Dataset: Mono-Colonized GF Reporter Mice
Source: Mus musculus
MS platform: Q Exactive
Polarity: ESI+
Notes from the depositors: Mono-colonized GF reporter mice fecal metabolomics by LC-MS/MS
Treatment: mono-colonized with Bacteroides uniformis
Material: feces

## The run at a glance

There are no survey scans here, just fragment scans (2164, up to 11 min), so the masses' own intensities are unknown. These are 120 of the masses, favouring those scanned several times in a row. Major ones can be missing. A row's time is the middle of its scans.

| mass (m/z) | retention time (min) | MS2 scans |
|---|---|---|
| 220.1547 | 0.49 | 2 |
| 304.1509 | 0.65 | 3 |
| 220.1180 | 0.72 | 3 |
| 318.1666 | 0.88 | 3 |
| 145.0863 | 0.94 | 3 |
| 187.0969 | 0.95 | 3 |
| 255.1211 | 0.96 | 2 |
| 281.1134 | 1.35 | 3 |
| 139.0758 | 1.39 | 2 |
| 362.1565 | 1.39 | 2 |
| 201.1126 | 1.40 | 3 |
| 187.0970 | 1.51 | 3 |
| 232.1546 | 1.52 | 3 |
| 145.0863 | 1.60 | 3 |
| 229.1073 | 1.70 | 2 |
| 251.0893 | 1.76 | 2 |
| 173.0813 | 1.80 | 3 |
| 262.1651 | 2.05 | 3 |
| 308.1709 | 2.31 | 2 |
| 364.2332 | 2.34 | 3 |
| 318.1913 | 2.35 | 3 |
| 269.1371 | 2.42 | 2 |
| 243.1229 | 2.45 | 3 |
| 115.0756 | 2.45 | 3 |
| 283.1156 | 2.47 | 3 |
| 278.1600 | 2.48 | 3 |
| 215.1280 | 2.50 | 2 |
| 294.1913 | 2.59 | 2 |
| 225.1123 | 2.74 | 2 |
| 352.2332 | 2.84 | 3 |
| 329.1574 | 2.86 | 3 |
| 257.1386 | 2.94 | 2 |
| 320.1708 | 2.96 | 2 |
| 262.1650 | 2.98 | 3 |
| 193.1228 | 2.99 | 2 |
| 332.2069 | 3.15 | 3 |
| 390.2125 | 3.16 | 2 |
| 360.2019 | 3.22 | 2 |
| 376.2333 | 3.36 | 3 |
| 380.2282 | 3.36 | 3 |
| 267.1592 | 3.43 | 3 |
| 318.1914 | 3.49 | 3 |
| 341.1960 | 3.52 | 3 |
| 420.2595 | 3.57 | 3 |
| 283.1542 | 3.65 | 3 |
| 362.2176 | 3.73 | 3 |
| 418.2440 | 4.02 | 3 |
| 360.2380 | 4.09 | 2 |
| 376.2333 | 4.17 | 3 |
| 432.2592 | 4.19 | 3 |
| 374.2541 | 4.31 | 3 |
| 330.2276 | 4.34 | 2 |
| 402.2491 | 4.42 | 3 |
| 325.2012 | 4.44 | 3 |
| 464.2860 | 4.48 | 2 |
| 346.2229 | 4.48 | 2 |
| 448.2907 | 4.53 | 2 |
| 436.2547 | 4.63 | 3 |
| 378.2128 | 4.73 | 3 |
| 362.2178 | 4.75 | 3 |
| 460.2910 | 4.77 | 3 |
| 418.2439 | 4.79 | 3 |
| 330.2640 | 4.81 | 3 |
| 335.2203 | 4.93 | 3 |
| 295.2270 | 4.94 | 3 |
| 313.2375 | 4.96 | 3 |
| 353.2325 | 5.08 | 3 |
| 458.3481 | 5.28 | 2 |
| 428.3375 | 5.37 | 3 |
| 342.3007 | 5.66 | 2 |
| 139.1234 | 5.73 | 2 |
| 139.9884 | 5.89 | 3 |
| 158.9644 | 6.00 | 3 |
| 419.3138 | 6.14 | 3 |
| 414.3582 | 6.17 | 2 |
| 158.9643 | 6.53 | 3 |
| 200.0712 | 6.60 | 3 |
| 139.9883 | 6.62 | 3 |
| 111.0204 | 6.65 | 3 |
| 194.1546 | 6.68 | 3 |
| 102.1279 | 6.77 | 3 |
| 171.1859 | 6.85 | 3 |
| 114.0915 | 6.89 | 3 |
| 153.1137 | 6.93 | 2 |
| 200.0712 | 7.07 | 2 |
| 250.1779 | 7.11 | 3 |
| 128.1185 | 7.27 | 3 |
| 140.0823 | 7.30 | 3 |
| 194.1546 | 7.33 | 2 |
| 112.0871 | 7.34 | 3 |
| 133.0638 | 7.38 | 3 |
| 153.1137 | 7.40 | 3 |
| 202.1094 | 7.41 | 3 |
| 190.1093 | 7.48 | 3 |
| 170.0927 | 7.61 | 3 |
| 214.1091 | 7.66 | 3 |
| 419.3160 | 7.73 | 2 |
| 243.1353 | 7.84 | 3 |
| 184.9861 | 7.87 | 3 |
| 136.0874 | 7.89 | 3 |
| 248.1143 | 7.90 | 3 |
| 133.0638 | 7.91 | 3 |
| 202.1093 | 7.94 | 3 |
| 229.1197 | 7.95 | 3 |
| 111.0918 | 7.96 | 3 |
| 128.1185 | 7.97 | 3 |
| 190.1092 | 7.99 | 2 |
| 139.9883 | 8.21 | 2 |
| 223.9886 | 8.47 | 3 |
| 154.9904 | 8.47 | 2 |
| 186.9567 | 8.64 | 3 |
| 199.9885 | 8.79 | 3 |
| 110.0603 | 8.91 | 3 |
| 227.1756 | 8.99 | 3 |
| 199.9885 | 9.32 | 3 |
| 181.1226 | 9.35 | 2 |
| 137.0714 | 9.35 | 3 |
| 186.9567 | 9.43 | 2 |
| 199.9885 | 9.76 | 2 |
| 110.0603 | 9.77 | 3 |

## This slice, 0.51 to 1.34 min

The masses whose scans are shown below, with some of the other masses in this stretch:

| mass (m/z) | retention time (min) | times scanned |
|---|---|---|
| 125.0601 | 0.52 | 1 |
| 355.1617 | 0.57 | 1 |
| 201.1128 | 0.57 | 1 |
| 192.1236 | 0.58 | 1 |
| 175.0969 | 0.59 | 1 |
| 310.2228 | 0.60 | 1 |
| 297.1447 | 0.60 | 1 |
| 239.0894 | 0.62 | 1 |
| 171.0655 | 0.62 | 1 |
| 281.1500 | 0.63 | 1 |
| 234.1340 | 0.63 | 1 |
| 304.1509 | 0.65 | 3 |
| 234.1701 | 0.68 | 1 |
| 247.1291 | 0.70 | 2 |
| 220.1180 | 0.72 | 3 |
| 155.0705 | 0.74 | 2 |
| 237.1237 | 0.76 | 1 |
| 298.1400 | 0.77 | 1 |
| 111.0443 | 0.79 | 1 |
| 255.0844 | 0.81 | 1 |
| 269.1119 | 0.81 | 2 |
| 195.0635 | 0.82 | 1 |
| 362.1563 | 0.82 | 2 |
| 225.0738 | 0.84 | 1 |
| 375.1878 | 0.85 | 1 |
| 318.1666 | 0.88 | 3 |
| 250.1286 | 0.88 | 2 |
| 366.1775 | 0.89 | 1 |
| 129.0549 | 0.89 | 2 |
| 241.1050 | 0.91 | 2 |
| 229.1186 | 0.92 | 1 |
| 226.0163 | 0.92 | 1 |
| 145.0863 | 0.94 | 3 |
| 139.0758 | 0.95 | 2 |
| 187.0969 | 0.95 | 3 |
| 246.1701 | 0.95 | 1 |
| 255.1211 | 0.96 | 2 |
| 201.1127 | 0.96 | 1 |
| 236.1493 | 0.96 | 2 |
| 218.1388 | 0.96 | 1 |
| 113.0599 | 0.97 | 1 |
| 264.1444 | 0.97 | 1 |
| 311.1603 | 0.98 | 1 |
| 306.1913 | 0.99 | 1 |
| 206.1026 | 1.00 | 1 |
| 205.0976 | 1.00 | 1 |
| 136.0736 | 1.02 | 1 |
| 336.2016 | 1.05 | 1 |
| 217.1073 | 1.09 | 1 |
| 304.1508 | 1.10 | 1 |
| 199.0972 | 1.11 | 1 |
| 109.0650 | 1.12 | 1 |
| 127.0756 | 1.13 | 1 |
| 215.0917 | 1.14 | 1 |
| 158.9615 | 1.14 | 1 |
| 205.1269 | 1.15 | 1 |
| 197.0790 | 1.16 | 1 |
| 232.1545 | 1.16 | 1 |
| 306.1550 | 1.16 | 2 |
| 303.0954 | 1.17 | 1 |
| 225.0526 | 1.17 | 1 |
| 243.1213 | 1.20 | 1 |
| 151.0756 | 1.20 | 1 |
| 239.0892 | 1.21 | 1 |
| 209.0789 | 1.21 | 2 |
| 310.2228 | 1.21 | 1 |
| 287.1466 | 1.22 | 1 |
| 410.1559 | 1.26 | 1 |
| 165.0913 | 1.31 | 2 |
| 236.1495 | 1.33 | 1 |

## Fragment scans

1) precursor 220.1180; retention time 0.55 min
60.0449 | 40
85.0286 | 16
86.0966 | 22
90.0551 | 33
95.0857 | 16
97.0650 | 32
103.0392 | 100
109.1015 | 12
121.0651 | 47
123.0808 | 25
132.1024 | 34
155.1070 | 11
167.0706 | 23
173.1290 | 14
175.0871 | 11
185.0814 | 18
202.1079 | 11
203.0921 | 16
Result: The ion is C9H18NO5+.
Peak assignments:
85.0286 C4H5O2+
95.0857 C7H11+
97.0650 C6H9O+
103.0392 C4H7O3+
109.1015 C8H13+
121.0651 C8H9O+
167.0706 C9H11O3+ (2 H2O + NH3 lost)
185.0814 C9H13O4+ (H2O + NH3 lost)
202.1079 C9H16NO4+ (H2O lost)
203.0921 C9H15O5+ (NH3 lost)

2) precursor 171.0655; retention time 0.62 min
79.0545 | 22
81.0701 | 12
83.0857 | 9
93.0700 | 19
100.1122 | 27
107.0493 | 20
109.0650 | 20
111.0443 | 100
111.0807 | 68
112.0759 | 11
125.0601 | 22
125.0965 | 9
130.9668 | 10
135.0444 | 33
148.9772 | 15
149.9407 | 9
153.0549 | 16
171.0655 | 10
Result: The ion is C8H11O4+.
Peak assignments:
79.0545 C6H7+ (C2H4O4 lost)
81.0701 C6H9+ (C2H2O4 lost)
83.0857 C6H11+ (C2O4 lost)
93.0700 C7H9+ (CH2O4 lost)
107.0493 C7H7O+ (CH2O2 + H2O lost)
109.0650 C7H9O+ (CH2O3 lost)
111.0443 C6H7O2+ (C2H4O2 lost)
125.0601 C7H9O2+ (CH2O2 lost)
135.0444 C8H7O2+ (2 H2O lost)
153.0549 C8H9O3+ (H2O lost)
171.0655 precursor

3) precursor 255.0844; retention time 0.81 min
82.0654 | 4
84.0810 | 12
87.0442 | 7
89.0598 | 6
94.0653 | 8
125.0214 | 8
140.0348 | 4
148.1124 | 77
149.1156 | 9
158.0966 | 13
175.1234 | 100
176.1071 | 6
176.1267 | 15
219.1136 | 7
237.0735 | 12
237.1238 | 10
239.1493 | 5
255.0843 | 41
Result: Mass differences fit H2O to 237.0735. Fragments with one fitting formula: 94.0653 C6H8N+, 89.0598 C4H9O2+, 87.0442 C4H7O2+, 84.0810 C5H10N+.

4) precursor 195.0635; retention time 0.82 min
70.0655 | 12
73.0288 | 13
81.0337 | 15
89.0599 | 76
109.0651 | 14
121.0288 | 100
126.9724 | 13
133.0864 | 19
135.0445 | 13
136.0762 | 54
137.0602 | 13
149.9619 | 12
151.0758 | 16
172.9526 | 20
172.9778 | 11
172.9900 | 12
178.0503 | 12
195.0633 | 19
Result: Fragments with one fitting formula: 109.0651 C7H9O+, 89.0599 C4H9O2+, 81.0337 C5H5O+, 73.0288 C3H5O2+. Commonly read as 89.0599 (polyethylene glycol unit), though other structures fit.

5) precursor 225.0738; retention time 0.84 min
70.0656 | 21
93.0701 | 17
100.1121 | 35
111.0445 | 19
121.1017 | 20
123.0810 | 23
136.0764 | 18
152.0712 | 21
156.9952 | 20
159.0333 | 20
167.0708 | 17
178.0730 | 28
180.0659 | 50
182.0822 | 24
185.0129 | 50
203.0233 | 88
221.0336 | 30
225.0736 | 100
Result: Fragments with one fitting formula: 152.0712 C8H10NO2+, 111.0445 C6H7O2+, 93.0701 C7H9+, 70.0656 C4H8N+. Commonly read as 70.0656 (proline immonium), though other structures fit.

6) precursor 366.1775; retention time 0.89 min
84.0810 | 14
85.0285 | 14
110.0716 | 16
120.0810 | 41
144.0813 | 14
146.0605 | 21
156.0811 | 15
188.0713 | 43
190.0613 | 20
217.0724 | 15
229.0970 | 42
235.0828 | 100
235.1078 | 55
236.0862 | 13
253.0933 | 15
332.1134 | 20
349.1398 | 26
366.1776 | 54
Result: Fragments with one fitting formula: 156.0811 C11H10N+, 144.0813 C10H10N+, 120.0810 C8H10N+, 110.0716 C5H8N3+, 85.0285 C4H5O2+, 84.0810 C5H10N+. Commonly read as 120.0810 (phenylalanine immonium), 110.0716 (histidine immonium), though other structures fit. Ranked ion formulas (unconfirmed): C16H24N5O5+, score 0.14.

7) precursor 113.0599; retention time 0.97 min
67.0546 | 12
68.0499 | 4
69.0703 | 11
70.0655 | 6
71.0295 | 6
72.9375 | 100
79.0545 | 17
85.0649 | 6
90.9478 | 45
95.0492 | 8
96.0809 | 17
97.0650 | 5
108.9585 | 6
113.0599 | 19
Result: Ion formula probably C6H9O2+. A better scan would help confirm this. Much of the strong signal is not assigned to this ion.

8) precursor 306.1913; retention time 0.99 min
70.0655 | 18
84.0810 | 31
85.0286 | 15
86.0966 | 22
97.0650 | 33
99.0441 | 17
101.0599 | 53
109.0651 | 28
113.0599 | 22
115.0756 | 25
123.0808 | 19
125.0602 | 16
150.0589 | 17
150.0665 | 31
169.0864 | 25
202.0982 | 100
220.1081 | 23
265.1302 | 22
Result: Ion formula probably C14H28NO6+.
Peak assignments:
85.0286 C4H5O2+
97.0650 C6H9O+
99.0441 C5H7O2+
101.0599 C5H9O2+
109.0651 C7H9O+
113.0599 C6H9O2+
115.0756 C6H11O2+
125.0602 C7H9O2+

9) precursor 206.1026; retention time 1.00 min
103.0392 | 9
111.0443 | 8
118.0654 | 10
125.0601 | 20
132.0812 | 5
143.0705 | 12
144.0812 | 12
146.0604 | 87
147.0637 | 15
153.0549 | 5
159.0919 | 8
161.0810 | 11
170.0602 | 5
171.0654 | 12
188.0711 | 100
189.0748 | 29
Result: Ion formula probably C8H16NO5+. A better scan would help confirm this. Much of the strong signal is not assigned to this ion.

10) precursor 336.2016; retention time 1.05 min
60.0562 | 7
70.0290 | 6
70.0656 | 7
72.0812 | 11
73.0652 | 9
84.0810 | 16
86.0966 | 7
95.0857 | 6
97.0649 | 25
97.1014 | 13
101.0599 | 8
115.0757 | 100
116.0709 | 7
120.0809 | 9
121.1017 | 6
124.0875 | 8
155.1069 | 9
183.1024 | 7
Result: Ion formula probably C15H30NO7+.
Peak assignments:
70.0290 C3H4NO+
70.0656 C4H8N+
72.0812 C4H10N+
73.0652 C4H9O+
84.0810 C5H10N+
86.0966 C5H12N+
95.0857 C7H11+
97.0649 C6H9O+
97.1014 C7H13+
101.0599 C5H9O2+
115.0757 C6H11O2+
116.0709 C5H10NO2+
120.0809 C8H10N+
155.1069 C9H15O2+
183.1024 C10H15O3+

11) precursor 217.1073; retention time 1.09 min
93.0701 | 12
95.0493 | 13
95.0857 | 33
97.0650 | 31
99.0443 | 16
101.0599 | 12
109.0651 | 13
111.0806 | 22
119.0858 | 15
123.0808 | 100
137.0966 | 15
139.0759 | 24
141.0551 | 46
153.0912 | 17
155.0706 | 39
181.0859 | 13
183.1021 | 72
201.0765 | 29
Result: Ion C10H17O5+, likely [M+H]+ of C10H16O5; structure open.
Peak assignments:
93.0701 C7H9+
95.0493 C6H7O+
95.0857 C7H11+
97.0650 C6H9O+
99.0443 C5H7O2+
101.0599 C5H9O2+
109.0651 C7H9O+
111.0806 C7H11O+
119.0858 C9H11+
139.0759 C8H11O2+ (C2H6O3 lost)
141.0551 C7H9O3+ (C3H8O2 lost)
153.0912 C9H13O2+ (CH2O2 + H2O lost)
155.0706 C8H11O3+ (C2H6O2 lost)
181.0859 C10H13O3+ (2 H2O lost)
201.0765 C9H13O5+ (CH4 lost)

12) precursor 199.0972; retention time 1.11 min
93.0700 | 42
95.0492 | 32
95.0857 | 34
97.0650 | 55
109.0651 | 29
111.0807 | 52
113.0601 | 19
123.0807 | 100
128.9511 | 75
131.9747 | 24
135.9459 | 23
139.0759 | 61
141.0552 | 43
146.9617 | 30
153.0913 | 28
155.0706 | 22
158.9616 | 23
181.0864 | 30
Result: Elutes with scan 11, and the two masses fit one molecule, C10H16O5, as [M+H]+ there and [M+H-H2O]+ here. So this ion is probably C10H15O4+.
Peak assignments:
93.0700 C7H9+
95.0492 C6H7O+
95.0857 C7H11+
97.0650 C6H9O+
109.0651 C7H9O+ (C3H6O3 lost)
111.0807 C7H11O+ (C3H4O3 lost)
113.0601 C6H9O2+ (C4H6O2 lost)
139.0759 C8H11O2+ (C2H4O2 lost)
141.0552 C7H9O3+ (C3H6O lost)
153.0913 C9H13O2+ (CH2O2 lost)
155.0706 C8H11O3+ (C2H4O lost)
181.0864 C10H13O3+ (H2O lost)

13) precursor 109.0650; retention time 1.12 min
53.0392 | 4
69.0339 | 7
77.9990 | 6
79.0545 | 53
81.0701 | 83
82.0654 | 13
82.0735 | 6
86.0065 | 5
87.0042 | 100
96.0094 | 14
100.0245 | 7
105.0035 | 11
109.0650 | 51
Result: The ion is C7H9O+. Another ion of the same compound would help confirm this.

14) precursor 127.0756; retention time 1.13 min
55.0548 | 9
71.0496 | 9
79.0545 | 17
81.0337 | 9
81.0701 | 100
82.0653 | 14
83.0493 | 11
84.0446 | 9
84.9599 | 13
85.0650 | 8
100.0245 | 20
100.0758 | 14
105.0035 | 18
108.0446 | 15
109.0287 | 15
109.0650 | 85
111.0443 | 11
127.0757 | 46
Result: Ion C7H11O2+, likely [M+H]+ of C7H10O2; structure open.
Peak assignments:
55.0548 C4H7+ (C3H4O2 lost)
71.0496 C4H7O+ (C3H4O lost)
79.0545 C6H7+ (CH4O2 lost)
81.0337 C5H5O+ (C2H6O lost)
81.0701 C6H9+ (CH2O2 lost)
83.0493 C5H7O+ (C2H4O lost)
85.0650 C5H9O+ (C2H2O lost)
109.0650 C7H9O+ (H2O lost)
111.0443 C6H7O2+ (CH4 lost)
127.0757 precursor

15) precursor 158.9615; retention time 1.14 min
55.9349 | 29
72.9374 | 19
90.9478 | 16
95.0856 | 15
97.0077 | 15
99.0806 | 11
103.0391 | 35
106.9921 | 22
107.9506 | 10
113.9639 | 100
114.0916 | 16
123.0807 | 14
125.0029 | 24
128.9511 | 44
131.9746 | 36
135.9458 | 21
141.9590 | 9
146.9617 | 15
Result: Likely salt cluster ion.

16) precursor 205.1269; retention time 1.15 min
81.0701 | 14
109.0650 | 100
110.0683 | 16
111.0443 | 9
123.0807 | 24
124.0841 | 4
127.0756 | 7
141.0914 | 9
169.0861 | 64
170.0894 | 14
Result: Ion C9H18NO4+, likely [M+NH4]+ of C9H14O4; structure open. The selected precursor is its M+1 isotope peak.

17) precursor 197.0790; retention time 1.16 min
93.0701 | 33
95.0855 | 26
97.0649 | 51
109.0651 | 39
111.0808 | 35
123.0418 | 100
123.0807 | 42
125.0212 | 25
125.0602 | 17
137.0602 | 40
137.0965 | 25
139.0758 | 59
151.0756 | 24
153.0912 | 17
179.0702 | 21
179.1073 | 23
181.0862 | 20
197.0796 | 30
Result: Ion formula probably C8H14NaO4+. The call may need more than this one scan.
Peak assignments:
93.0701 C7H9+
95.0855 C7H11+
97.0649 C6H9O+
109.0651 C7H9O+
111.0808 C7H11O+ (CH3NaO3 lost)
123.0418 C5H8NaO2+ (C3H6O2 lost)
125.0212 C4H6NaO3+ (C4H8O lost)
125.0602 C7H9O2+
137.0602 C8H9O2+
139.0758 C8H11O2+
197.0796 precursor

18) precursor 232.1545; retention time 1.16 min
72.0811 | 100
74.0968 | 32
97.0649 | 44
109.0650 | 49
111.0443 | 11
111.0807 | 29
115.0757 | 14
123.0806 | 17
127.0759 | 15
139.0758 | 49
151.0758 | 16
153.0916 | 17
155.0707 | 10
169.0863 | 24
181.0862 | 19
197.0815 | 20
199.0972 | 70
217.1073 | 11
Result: Ion formula probably C11H22NO4+.
Peak assignments:
97.0649 C6H9O+
109.0650 C7H9O+
111.0443 C6H7O2+
111.0807 C7H11O+
115.0757 C6H11O2+
127.0759 C7H11O2+
139.0758 C8H11O2+
151.0758 C9H11O2+
153.0916 C9H13O2+
155.0707 C8H11O3+
169.0863 C9H13O3+

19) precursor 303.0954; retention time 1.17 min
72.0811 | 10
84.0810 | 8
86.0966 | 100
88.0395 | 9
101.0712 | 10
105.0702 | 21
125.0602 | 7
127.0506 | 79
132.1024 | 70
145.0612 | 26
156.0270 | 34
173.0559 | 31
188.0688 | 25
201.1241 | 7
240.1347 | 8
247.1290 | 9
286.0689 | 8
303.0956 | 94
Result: Tentatively Asp-Phe, NC(CC(=O)O)C(=O)NC(Cc1ccccc1)C(=O)O or a related isomer (C13H16N2O5, [M+Na]+). Likely class: Carboxylic acids and derivatives.
Peak assignments:
72.0811 C4H10N+
84.0810 C5H10N+
86.0966 C5H12N+
88.0395 C3H6NO2+
101.0712 C4H9N2O+
105.0702 C8H9+
125.0602 C7H9O2+
127.0506 C5H7N2O2+
145.0612 C5H9N2O3+
156.0270 C4H7NNaO4+
173.0559 C6H9N2O4+
188.0688 C9H11NNaO2+
286.0689 C13H13NNaO5+ (NH3 lost)
303.0956 precursor

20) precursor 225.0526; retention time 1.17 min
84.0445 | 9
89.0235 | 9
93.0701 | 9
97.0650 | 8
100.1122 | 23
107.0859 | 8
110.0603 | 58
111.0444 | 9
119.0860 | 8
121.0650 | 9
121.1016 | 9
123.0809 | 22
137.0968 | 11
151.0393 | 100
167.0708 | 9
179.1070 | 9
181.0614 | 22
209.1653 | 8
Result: Ion formula probably C9H14KO4+. Another ion of the same compound would help confirm this.

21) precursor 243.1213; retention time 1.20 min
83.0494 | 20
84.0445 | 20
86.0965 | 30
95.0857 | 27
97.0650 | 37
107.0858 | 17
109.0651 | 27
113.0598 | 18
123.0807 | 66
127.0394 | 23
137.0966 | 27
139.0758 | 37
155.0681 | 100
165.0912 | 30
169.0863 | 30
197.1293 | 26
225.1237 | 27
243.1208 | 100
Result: Fragments with one fitting formula: 127.0394 C6H7O3+, 113.0598 C6H9O2+, 109.0651 C7H9O+, 107.0858 C8H11+, 97.0650 C6H9O+, 95.0857 C7H11+, 86.0965 C5H12N+, 84.0445 C4H6NO+, 83.0494 C5H7O+. Commonly read as 86.0965 (leucine or isoleucine immonium), 84.0445 (glutamate or glutamine fragment), though other structures fit.

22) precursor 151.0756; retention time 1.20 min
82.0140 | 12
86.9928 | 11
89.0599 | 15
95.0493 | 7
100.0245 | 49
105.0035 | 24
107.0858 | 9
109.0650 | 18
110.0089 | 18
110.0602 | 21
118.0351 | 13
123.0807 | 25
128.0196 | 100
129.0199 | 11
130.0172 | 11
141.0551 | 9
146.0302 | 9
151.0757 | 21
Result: The ion is C9H11O2+. Much of the strong signal is not assigned to this ion.

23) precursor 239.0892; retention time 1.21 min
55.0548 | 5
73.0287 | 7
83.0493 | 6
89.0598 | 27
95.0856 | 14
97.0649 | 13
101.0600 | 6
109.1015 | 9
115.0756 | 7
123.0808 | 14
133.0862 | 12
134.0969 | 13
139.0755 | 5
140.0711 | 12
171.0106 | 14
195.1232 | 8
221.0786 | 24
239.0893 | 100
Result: Mass differences fit H2O to 221.0786. Fragments with one fitting formula: 134.0969 C9H12N+, 133.0862 C6H13O3+, 115.0756 C6H11O2+, 109.1015 C8H13+, 101.0600 C5H9O2+, 97.0649 C6H9O+, 95.0856 C7H11+, 89.0598 C4H9O2+, 83.0493 C5H7O+, 73.0287 C3H5O2+, 55.0548 C4H7+. Commonly read as 133.0862 (polyethylene glycol unit), 89.0598 (polyethylene glycol unit), though other structures fit.

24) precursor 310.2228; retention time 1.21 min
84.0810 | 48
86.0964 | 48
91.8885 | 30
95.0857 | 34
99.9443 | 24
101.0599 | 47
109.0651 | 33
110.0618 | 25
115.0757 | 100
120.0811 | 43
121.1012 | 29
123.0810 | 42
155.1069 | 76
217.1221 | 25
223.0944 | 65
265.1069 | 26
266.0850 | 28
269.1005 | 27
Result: Fragments with one fitting formula: 109.0651 C7H9O+, 101.0599 C5H9O2+, 95.0857 C7H11+, 86.0964 C5H12N+, 84.0810 C5H10N+. Commonly read as 86.0964 (leucine or isoleucine immonium), 84.0810 (lysine or pipecolate immonium), though other structures fit.

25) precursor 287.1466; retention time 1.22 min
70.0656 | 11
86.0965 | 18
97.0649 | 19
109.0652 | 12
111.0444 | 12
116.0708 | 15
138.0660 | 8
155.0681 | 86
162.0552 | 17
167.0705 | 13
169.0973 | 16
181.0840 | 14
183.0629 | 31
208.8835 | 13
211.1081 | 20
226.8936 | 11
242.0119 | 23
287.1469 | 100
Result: Fragments with one fitting formula: 138.0660 C6H8N3O+, 116.0708 C5H10NO2+, 109.0652 C7H9O+, 97.0649 C6H9O+, 86.0965 C5H12N+, 70.0656 C4H8N+. Commonly read as 86.0965 (leucine or isoleucine immonium), though other structures fit.

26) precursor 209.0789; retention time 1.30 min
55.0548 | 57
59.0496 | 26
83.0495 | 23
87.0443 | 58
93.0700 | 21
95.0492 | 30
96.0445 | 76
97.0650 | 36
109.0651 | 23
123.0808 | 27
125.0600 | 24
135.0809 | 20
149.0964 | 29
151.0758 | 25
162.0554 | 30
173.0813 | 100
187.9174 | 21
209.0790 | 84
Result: Ion formula probably C9H14NaO4+. A better scan would help confirm this.
Peak assignments:
55.0548 C4H7+
59.0496 C3H7O+
83.0495 C5H7O+
87.0443 C4H7O2+
93.0700 C7H9+
95.0492 C6H7O+
97.0650 C6H9O+
109.0651 C7H9O+
125.0600 C7H9O2+ (C2H5NaO2 lost)
135.0809 C9H11O+
151.0758 C9H11O2+
173.0813 C8H13O4+ (CHNa lost)
209.0790 precursor

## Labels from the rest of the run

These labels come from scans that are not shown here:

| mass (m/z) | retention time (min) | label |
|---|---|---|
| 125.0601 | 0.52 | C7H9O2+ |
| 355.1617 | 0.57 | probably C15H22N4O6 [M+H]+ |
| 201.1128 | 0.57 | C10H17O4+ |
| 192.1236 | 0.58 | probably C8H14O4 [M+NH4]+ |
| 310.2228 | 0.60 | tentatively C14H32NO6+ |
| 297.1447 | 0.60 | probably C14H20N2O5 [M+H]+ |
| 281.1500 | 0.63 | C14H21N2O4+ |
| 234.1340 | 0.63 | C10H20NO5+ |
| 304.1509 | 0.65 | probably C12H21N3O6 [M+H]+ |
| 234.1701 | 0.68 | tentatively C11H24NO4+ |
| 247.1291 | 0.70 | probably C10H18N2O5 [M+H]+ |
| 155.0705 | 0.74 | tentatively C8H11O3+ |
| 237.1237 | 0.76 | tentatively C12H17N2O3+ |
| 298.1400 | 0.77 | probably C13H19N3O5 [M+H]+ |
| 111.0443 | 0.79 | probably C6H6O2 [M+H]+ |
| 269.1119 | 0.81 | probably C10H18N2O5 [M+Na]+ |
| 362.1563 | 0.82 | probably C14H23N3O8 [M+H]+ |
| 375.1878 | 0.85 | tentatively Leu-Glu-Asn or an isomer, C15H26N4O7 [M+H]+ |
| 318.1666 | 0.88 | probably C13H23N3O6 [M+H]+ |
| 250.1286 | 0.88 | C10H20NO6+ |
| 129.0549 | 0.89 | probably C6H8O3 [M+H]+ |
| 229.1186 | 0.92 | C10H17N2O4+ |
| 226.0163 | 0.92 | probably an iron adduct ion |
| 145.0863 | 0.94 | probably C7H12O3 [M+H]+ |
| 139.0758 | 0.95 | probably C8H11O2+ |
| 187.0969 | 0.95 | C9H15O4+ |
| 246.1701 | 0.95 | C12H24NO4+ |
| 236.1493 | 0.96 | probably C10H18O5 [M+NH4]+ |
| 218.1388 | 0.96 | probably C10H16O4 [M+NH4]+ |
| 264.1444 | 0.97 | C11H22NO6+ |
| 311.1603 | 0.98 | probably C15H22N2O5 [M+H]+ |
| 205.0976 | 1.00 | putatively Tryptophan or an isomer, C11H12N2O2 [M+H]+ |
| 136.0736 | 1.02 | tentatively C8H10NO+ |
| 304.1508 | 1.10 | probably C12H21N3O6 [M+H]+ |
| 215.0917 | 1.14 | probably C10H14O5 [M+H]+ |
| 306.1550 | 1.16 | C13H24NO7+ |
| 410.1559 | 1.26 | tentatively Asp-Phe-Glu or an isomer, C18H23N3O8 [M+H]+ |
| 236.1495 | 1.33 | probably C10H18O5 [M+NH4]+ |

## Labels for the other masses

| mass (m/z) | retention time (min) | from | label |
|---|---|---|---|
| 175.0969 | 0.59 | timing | probably [M+H]+ of the molecule that gives 192.1236 (C8H14O4) |
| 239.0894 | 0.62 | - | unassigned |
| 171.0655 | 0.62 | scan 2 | C8H11O4+ |
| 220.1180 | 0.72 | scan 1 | C9H18NO5+ |
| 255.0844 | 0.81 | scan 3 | unassigned |
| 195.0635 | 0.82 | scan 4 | unassigned |
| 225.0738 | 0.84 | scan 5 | unassigned |
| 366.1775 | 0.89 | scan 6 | unassigned |
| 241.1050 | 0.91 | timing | probably [M+Na]+ of the molecule that gives 236.1493 (C10H18O5) |
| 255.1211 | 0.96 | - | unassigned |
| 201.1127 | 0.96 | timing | probably [M+H-H2O]+ of the molecule that gives 236.1493 (C10H18O5) |
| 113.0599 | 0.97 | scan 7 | tentatively C6H9O2+ (the spectrum may be mixed) |
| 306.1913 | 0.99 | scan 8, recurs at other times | tentatively C14H28NO6+ (perhaps background, or a peak's tail) |
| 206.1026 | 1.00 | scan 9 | tentatively C8H16NO5+ (the spectrum may be mixed) |
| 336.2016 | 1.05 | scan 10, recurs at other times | tentatively C15H30NO7+ (perhaps background, or a peak's tail) |
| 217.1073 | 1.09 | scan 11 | probably C10H16O5 [M+H]+ |
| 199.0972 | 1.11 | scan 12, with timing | probably [M+H-H2O]+ of the molecule that gives 217.1073 (C10H16O5) |
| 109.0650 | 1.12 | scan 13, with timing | probably [M+H-H2O]+ of the molecule that gives 127.0756 (C7H10O2) |
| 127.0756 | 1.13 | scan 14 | probably C7H10O2 [M+H]+ |
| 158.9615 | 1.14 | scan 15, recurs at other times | probably a salt cluster ion (perhaps background, or a peak's tail) |
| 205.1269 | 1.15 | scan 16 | perhaps an isotope peak of C9H18NO4+ |
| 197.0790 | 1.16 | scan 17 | tentatively C8H14NaO4+ |
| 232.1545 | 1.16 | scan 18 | tentatively C11H22NO4+ |
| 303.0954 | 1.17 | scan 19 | tentatively Asp-Phe or an isomer, C13H16N2O5 [M+Na]+ |
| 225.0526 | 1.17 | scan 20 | tentatively C9H14KO4+ |
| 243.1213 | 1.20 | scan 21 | unassigned |
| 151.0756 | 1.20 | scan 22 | probably C9H11O2+ (the spectrum may be mixed) |
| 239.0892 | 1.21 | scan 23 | unassigned |
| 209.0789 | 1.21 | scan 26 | tentatively C9H14NaO4+ |
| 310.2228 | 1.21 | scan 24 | unassigned |
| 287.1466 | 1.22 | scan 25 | unassigned |
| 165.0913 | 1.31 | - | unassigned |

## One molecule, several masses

- At 0.58 min, 2 masses probably come from one molecule, C8H14O4: 192.1236 [M+NH4]+ and 175.0969 [M+H]+.
- At 0.96 min, 3 masses probably come from one molecule, C10H18O5: 236.1493 [M+NH4]+, 241.1050 [M+Na]+ and 201.1127 [M+H-H2O]+.
- At 1.09 min, 2 masses probably come from one molecule, C10H16O5: 217.1073 [M+H]+ and 199.0972 [M+H-H2O]+.
- At 1.13 min, 2 masses probably come from one molecule, C7H10O2: 127.0756 [M+H]+ and 109.0650 [M+H-H2O]+.